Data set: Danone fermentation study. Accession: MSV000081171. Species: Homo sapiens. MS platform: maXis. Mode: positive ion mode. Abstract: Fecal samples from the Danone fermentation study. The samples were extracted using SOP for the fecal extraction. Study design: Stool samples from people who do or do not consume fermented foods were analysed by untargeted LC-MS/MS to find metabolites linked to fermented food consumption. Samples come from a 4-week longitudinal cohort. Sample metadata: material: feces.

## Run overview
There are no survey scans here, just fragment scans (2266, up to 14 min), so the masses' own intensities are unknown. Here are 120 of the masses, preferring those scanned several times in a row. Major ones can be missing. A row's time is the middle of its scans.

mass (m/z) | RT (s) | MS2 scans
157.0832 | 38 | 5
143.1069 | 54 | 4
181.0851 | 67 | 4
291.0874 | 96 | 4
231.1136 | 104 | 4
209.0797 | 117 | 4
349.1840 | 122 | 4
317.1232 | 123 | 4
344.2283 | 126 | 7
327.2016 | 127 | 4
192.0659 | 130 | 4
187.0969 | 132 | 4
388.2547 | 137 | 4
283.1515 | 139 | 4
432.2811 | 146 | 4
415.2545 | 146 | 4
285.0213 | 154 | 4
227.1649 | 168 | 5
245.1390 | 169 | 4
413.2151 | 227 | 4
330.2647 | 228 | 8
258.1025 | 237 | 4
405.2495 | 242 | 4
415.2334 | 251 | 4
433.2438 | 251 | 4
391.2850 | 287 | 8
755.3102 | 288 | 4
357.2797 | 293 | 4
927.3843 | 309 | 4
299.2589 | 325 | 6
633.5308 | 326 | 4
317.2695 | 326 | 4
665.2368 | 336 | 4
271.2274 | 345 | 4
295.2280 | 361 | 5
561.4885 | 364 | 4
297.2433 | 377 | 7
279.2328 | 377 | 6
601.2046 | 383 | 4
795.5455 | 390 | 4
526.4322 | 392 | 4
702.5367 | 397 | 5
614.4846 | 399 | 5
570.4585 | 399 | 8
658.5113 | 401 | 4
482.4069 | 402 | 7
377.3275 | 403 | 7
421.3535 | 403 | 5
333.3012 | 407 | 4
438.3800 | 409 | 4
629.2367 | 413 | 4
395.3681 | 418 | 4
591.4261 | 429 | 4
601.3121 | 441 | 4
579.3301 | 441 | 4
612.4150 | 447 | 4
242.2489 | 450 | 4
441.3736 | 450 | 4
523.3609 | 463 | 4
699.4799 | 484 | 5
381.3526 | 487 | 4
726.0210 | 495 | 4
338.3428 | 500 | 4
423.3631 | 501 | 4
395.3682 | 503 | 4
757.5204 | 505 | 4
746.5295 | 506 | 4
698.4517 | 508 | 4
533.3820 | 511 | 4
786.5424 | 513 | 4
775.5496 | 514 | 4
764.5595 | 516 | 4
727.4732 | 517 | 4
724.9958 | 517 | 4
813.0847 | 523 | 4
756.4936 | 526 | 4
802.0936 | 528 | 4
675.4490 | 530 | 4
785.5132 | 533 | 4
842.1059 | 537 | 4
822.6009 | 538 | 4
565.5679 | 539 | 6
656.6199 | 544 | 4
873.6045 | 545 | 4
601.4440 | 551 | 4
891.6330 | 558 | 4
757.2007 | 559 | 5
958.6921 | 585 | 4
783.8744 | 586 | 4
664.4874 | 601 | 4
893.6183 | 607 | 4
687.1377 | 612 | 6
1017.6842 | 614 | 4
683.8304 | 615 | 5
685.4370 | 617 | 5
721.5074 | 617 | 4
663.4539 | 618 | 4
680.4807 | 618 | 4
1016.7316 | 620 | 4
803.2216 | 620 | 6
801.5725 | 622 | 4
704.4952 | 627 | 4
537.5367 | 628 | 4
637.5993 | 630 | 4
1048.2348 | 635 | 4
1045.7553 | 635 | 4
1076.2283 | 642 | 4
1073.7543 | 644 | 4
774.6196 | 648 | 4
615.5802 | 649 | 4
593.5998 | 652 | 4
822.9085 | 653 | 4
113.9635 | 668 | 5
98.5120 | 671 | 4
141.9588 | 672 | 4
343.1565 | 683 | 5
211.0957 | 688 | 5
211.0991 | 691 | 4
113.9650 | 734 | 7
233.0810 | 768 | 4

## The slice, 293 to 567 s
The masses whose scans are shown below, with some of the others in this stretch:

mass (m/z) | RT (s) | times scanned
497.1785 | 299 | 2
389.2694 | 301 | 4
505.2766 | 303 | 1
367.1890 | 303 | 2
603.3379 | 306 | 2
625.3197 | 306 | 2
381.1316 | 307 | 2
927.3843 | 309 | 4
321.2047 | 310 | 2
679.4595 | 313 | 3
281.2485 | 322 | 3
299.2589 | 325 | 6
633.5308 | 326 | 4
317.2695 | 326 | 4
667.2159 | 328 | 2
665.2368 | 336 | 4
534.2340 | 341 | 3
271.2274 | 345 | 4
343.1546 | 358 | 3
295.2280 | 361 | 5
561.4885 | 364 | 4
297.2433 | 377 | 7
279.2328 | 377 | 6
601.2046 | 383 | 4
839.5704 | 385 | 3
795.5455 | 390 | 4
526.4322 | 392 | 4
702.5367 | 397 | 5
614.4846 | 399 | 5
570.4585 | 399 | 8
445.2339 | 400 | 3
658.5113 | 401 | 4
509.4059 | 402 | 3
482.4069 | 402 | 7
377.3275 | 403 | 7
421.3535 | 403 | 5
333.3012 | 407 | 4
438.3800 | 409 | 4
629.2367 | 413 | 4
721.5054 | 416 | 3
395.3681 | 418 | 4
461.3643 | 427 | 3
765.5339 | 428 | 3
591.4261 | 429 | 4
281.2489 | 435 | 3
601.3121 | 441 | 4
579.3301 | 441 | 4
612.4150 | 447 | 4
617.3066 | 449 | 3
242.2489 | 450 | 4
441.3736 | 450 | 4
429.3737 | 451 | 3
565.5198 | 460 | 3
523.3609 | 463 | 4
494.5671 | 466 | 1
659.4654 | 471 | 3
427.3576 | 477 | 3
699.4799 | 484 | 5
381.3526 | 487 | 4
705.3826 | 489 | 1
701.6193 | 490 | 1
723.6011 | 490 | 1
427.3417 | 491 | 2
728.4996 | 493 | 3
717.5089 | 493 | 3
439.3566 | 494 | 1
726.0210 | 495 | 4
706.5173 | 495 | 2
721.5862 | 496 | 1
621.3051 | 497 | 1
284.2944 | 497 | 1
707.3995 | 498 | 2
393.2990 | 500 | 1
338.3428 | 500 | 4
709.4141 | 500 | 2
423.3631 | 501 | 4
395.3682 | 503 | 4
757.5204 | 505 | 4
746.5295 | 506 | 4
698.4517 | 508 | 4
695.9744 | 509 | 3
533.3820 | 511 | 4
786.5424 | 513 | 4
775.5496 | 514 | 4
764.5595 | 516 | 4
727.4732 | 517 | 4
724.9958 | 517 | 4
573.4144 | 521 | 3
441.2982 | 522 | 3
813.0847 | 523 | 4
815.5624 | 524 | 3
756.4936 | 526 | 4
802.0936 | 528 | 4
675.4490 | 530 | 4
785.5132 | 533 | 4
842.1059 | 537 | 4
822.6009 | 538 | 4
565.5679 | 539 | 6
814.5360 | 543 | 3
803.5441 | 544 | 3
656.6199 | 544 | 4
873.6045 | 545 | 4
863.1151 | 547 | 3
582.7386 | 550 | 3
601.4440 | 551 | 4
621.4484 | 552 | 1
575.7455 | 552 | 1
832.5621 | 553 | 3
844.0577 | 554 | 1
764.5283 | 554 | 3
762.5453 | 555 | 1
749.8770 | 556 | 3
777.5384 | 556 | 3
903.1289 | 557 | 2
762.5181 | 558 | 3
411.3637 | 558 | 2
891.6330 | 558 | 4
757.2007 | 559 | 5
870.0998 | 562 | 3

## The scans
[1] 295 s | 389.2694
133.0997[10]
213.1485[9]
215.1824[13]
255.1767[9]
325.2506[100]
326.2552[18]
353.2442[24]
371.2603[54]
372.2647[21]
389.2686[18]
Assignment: [M+H]+ of C24H36O4; a weak lead is 3,12-Diketocholanic acid, CC(CCC(=O)O)C1CCC2C3CCC4CC(=O)CCC4(C)C3CC(=O)C12C or something close to it.
Candidates for C24H36O4 [M+H]+, with the chance of each:
- 3,12-Diketocholanic acid, CC(CCC(=O)O)C1CCC2C3CCC4CC(=O)CCC4(C)C3CC(=O)C12C (39%)
- 3,6-Diketocholanic acid, CC(CCC(=O)O)C1CCC2C3CC(=O)C4CC(=O)CCC4(C)C3CCC12C (9%)
- 3,7-Diketocholanic acid, CC(CCC(=O)O)C1CCC2C3C(=O)CC4CC(=O)CCC4(C)C3CCC12C (5%)
- CC(CCC(=O)O)C1CC(=O)C2C3CCC4CC(=O)CCC4(C)C3CCC12C (5%)
- CC(CC(=O)C(=O)O)C1CCC2C3CCC4CC(=O)CCC4(C)C3CCC12C (in silico) (3%)
- none of these (39%)

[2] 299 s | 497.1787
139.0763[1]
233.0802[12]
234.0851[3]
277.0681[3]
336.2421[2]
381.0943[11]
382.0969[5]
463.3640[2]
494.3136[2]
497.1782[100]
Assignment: Tentative composition C25H30NaO9+.

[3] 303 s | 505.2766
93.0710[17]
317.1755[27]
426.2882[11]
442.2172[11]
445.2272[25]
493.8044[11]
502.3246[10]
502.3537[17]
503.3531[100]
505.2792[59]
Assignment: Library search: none. Formula: undetermined. By mass alone: 93.0710 C7H9+.

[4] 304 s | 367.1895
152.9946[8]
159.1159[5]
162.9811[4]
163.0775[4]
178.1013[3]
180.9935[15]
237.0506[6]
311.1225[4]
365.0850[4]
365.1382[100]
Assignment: Tentative composition C16H32O7P+. A better scan would help confirm this. Some main peaks are unassigned, so the spectrum may be mixed.

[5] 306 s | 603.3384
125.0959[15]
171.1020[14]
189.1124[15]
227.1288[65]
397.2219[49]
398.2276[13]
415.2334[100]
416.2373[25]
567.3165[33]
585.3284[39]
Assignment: Tentative composition C30H51O12+.

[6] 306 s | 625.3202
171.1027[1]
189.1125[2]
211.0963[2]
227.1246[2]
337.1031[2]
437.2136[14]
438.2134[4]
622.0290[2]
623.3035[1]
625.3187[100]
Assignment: Tentative composition C30H50NaO12+. A better scan would help confirm this.

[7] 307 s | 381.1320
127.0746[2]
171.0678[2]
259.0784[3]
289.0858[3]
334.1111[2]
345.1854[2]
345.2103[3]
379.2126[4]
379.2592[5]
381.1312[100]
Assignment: Tentative composition C20H22NaO6+. A better scan would help confirm this.

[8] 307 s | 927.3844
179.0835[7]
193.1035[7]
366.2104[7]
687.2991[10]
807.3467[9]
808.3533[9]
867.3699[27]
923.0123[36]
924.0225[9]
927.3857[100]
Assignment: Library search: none. Formula: undetermined.

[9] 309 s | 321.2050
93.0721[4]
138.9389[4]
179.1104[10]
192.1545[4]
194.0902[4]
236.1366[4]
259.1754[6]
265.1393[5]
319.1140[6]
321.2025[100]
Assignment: Ion formula C17H30NaO4+; adduct and structure open. Another ion of the same compound would help confirm this.

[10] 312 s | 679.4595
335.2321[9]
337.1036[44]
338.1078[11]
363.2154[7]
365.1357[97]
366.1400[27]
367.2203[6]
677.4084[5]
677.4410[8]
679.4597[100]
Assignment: Tentative composition C33H68NaO12+. Another ion of the same compound would help confirm this.

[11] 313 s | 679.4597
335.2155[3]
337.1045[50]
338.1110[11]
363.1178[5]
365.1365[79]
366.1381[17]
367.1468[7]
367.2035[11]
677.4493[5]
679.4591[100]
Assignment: Tentative composition C33H68NaO12+. Another ion of the same compound would help confirm this.

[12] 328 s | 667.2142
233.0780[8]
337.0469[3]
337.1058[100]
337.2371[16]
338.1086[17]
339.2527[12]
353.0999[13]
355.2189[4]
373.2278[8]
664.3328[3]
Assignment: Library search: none. Ranked ion formulas (unconfirmed): C31H40O14P+, score 0.11.

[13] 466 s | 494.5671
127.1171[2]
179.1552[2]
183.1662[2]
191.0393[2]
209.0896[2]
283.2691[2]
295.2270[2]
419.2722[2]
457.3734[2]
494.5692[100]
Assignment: Tentative composition C34H72N+.

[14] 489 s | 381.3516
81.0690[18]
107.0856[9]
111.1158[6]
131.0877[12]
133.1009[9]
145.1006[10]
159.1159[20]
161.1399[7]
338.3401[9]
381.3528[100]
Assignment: Ion formula C28H45+; adduct and structure open. A better scan would help confirm this.

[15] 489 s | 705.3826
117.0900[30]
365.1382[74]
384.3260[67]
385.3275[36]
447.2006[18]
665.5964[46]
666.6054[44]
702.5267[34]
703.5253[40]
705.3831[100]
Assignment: Tentative composition C36H58NaO12+. A better scan would help confirm this.

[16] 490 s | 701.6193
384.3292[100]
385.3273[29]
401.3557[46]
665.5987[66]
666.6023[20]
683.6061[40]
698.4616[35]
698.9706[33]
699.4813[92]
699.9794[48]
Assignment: Tentative composition C44H81N2O4+.

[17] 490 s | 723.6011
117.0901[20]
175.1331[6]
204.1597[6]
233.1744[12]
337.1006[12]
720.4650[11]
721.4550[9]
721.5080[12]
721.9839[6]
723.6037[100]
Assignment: Tentative composition C44H80N2NaO4+. Another ion of the same compound would help confirm this.

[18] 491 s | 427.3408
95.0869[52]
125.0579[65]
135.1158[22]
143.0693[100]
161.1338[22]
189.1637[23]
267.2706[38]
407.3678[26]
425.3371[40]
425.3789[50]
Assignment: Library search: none. Formula: undetermined. By mass alone: 161.1338 C12H17+, 95.0869 C7H11+.

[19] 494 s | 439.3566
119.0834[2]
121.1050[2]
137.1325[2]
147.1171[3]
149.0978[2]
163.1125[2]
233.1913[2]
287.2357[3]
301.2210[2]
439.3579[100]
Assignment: Ion C30H47O2+, likely [M+H]+ of C30H46O2; structure open. Likely class: Prenol lipids.
Candidates for C30H46O2 [M+H]+, with the chance of each:
- Olean-12-ene-3,11-dione, CC1(C)CCC2(C)CCC3(C)C(=CC(=O)C4C5(C)CCC(=O)C(C)(C)C5CCC43C)C2C1 (17%)
- CC1CCC2(C)CCC3(C)C(=CC(=O)C4C5(C)CCC(=O)C(C)(C)C5CCC43C)C2C1C (15%)
- CC1(CO)CCC2(C)CCC3(C)C(=CC(=O)C4C5(C)CC=CC(C)(C)C5CCC43C)C2C1 (13%)
- none of these (55%)

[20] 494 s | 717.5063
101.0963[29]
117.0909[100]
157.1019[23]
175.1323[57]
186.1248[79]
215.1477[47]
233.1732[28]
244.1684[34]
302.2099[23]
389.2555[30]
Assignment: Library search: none. Formula: undetermined. By mass alone: 157.1019 C12H13+.

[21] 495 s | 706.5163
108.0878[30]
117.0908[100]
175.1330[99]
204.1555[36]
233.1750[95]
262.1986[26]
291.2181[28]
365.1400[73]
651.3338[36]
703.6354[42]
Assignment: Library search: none. Formula: undetermined.

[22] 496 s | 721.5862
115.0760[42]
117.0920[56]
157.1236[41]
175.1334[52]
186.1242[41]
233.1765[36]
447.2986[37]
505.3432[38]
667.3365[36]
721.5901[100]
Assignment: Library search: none. Formula: undetermined. By mass alone: 157.1236 C9H17O2+, 117.0920 C6H13O2+.

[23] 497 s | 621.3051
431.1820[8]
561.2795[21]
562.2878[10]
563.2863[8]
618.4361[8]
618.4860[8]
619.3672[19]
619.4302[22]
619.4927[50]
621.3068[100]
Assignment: Tentative composition C37H41N4O5+. A better scan would help confirm this.

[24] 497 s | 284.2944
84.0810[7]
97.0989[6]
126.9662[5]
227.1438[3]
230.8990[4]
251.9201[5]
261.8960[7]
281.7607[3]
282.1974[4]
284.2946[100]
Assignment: Tentative composition C18H38NO+. A better scan would help confirm this.

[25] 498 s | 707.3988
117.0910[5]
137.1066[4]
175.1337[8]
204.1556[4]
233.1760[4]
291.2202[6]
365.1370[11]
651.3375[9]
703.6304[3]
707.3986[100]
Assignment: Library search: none. Formula: undetermined. Losses from the precursor: C4H8 to 651.3375.

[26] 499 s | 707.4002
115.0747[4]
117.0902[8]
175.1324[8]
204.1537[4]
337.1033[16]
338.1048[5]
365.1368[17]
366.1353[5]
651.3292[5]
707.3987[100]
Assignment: Level 4: C39H47FN10O2 | [M+H]+.

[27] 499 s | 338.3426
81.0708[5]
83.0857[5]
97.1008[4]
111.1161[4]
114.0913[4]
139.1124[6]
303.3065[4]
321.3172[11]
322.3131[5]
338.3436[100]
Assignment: A weak lead: FA 22:1 amide, C22H43NO, [M+H]+.

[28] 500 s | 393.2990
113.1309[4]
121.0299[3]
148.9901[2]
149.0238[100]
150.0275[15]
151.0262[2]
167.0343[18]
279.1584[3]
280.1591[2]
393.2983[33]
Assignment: Ion C22H42NaO4+, likely [M+Na]+ of C22H42O4; structure open.

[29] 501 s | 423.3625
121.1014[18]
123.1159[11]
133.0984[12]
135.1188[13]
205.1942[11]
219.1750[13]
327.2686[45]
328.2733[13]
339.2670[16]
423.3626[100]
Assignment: Ion C30H47O+, likely [M+H]+ of C30H46O; structure open.

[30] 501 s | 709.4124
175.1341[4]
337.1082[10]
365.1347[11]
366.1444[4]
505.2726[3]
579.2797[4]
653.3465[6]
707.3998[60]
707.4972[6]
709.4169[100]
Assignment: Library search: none. Ranked ion formulas (unconfirmed): C45H57O7+, score 0.09.

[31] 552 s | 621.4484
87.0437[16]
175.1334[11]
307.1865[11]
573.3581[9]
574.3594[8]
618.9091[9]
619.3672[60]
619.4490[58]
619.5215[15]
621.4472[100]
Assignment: Tentative composition C38H62NaO5+. Another ion of the same compound would help confirm this.

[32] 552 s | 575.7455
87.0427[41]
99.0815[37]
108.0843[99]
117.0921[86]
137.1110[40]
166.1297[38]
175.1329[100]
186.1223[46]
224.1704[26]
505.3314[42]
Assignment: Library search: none. Formula: undetermined. By mass alone: 117.0921 C6H13O2+, 99.0815 C6H11O+.

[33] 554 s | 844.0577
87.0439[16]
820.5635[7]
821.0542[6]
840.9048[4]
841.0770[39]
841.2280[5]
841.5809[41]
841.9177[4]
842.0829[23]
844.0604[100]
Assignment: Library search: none. Formula: undetermined. By mass alone: 87.0439 C4H7O2+.

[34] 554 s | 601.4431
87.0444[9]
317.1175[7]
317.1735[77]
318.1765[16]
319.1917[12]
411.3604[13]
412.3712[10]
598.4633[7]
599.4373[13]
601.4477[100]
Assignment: Tentative composition C37H61O6+. A better scan would help confirm this.

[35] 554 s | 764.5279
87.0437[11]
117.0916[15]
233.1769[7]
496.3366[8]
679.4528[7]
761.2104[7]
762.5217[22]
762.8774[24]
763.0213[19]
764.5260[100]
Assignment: Tentative composition C43H75NO8P+. A better scan would help confirm this.

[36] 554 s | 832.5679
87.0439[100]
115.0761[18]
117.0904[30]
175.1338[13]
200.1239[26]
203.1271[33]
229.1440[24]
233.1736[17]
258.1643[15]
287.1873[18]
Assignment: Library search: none. Formula: undetermined. By mass alone: 87.0439 C4H7O2+.

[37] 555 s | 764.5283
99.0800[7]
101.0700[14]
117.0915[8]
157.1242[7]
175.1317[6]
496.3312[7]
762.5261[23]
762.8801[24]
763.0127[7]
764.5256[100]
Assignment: Tentative composition C43H75NO8P+. A better scan would help confirm this.

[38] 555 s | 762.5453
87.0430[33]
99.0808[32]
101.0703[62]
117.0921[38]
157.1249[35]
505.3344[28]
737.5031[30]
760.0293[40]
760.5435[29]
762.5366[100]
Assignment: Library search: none. Formula: undetermined. By mass alone: 117.0921 C6H13O2+, 101.0703 C4H9N2O+, 87.0430 C4H7O2+.

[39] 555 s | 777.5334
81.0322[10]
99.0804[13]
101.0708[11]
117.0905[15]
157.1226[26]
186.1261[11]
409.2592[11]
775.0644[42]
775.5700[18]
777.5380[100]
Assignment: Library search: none. Formula: undetermined. By mass alone: 101.0708 C4H9N2O+.

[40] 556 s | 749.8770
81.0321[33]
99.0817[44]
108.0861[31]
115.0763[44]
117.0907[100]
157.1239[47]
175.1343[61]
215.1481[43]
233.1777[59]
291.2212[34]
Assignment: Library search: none. Formula: undetermined. By mass alone: 115.0763 C6H11O2+, 99.0817 C6H11O+.

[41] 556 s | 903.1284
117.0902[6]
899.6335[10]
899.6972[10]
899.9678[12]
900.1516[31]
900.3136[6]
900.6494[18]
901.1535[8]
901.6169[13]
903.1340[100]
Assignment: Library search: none. Formula: undetermined.

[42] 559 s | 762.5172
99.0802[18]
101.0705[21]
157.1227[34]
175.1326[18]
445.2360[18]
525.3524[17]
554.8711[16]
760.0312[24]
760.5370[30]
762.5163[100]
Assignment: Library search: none. Formula: undetermined. By mass alone: 101.0705 C4H9N2O+.

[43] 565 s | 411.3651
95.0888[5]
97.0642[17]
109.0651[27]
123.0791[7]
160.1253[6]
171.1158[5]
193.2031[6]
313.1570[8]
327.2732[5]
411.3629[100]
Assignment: Tentative composition C29H47O+. A better scan would help confirm this.

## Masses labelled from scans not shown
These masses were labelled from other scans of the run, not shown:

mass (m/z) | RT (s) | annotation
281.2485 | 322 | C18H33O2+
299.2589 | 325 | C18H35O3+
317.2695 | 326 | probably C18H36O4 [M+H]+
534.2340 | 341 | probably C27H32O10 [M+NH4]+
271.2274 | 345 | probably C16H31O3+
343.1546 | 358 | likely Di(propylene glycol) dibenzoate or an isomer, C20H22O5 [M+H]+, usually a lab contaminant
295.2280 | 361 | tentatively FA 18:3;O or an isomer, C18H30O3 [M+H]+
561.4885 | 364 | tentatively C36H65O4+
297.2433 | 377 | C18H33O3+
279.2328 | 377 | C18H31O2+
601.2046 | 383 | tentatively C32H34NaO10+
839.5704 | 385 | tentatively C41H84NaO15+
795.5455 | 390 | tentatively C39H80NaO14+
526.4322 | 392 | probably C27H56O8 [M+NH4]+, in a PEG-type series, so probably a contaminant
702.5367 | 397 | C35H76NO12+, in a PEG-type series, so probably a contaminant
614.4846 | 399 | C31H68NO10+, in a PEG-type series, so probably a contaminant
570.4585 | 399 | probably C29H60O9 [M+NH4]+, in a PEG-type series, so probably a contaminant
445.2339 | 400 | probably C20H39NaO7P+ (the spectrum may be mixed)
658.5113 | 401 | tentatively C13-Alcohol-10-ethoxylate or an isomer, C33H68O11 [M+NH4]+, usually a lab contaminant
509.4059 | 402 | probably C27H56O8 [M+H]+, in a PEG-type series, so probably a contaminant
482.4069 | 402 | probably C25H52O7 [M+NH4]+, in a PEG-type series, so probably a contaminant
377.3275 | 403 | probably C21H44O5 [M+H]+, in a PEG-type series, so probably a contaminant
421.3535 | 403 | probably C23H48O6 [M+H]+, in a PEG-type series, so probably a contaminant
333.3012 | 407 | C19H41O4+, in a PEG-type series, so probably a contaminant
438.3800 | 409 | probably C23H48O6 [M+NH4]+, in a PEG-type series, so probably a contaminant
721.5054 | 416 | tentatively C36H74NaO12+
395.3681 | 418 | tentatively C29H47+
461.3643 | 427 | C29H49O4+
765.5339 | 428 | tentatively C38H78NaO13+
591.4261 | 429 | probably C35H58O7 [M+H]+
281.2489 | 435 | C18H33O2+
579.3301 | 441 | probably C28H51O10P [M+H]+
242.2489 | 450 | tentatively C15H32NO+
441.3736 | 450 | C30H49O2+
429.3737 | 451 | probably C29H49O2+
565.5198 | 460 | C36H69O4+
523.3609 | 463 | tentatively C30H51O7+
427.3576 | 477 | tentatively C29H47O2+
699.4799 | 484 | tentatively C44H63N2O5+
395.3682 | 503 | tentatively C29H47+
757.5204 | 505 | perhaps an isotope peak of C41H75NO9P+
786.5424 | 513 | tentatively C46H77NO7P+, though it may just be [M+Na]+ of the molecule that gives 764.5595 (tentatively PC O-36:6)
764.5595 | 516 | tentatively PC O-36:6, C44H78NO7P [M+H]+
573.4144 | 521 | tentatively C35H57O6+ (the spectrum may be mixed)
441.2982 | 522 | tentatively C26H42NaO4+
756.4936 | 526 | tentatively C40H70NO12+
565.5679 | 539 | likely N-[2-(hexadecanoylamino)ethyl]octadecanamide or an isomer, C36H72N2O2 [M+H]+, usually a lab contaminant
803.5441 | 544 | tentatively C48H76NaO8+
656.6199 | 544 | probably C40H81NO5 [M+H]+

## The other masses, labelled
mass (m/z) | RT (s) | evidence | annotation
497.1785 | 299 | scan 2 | tentatively C25H30NaO9+
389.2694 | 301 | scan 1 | tentatively 3,12-Diketocholanic acid or an isomer, C24H36O4 [M+H]+
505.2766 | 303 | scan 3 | no label
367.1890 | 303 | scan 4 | tentatively C16H32O7P+ (the spectrum may be mixed)
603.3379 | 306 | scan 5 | tentatively C30H51O12+
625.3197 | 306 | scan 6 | tentatively C30H50NaO12+
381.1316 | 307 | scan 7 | tentatively C20H22NaO6+
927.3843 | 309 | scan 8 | no label
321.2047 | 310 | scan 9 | probably C17H30NaO4+
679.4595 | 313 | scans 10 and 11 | tentatively C33H68NaO12+
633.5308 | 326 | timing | probably [2M+H]+ of the molecule that gives 317.2695 (C18H36O4)
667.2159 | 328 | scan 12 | no label
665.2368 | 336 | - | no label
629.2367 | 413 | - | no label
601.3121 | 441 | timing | probably [M+Na]+ of the molecule that gives 579.3301 (C28H51O10P)
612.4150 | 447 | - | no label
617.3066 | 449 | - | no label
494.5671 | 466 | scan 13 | tentatively C34H72N+
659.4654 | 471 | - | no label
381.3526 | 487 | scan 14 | probably C28H45+
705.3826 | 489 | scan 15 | tentatively C36H58NaO12+
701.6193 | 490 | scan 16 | tentatively C44H81N2O4+
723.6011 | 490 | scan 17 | tentatively C44H80N2NaO4+
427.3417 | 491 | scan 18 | no label
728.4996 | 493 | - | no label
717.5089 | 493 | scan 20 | no label
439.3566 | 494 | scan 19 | probably C30H46O2 [M+H]+
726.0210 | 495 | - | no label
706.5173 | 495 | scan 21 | no label
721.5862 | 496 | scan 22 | no label
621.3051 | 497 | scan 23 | tentatively C37H41N4O5+
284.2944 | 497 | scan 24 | tentatively C18H38NO+
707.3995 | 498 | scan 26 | probably C39H47FN10O2 [M+H]+
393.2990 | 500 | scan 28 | probably C22H42O4 [M+Na]+
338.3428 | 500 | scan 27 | tentatively FA 22:1 amide, C22H43NO [M+H]+, usually a lab contaminant
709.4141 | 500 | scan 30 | no label
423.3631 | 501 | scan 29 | probably C30H46O [M+H]+
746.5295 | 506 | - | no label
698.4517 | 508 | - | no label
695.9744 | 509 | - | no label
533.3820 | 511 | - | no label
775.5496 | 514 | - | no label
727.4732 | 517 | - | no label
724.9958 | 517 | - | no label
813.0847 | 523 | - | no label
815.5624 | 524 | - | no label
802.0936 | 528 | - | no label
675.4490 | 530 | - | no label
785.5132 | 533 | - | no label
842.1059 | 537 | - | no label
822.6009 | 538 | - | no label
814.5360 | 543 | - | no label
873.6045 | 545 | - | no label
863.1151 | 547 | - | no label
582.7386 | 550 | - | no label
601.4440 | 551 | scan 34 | tentatively C37H61O6+
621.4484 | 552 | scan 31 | tentatively C38H62NaO5+
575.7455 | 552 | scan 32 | no label
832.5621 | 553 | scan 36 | no label
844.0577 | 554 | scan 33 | no label
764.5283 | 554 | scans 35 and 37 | tentatively C43H75NO8P+
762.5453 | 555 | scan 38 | no label
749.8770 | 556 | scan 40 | no label
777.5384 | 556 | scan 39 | no label
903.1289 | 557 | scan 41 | no label
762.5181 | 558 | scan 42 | no label
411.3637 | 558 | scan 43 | tentatively C29H47O+
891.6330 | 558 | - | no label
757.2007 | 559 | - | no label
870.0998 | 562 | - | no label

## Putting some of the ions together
- At 326 s, 2 masses probably come from one molecule, C18H36O4: 317.2695 [M+H]+ and 633.5308 [2M+H]+.
- At 441 s, 2 masses probably come from one molecule, C28H51O10P: 579.3301 [M+H]+ and 601.3121 [M+Na]+.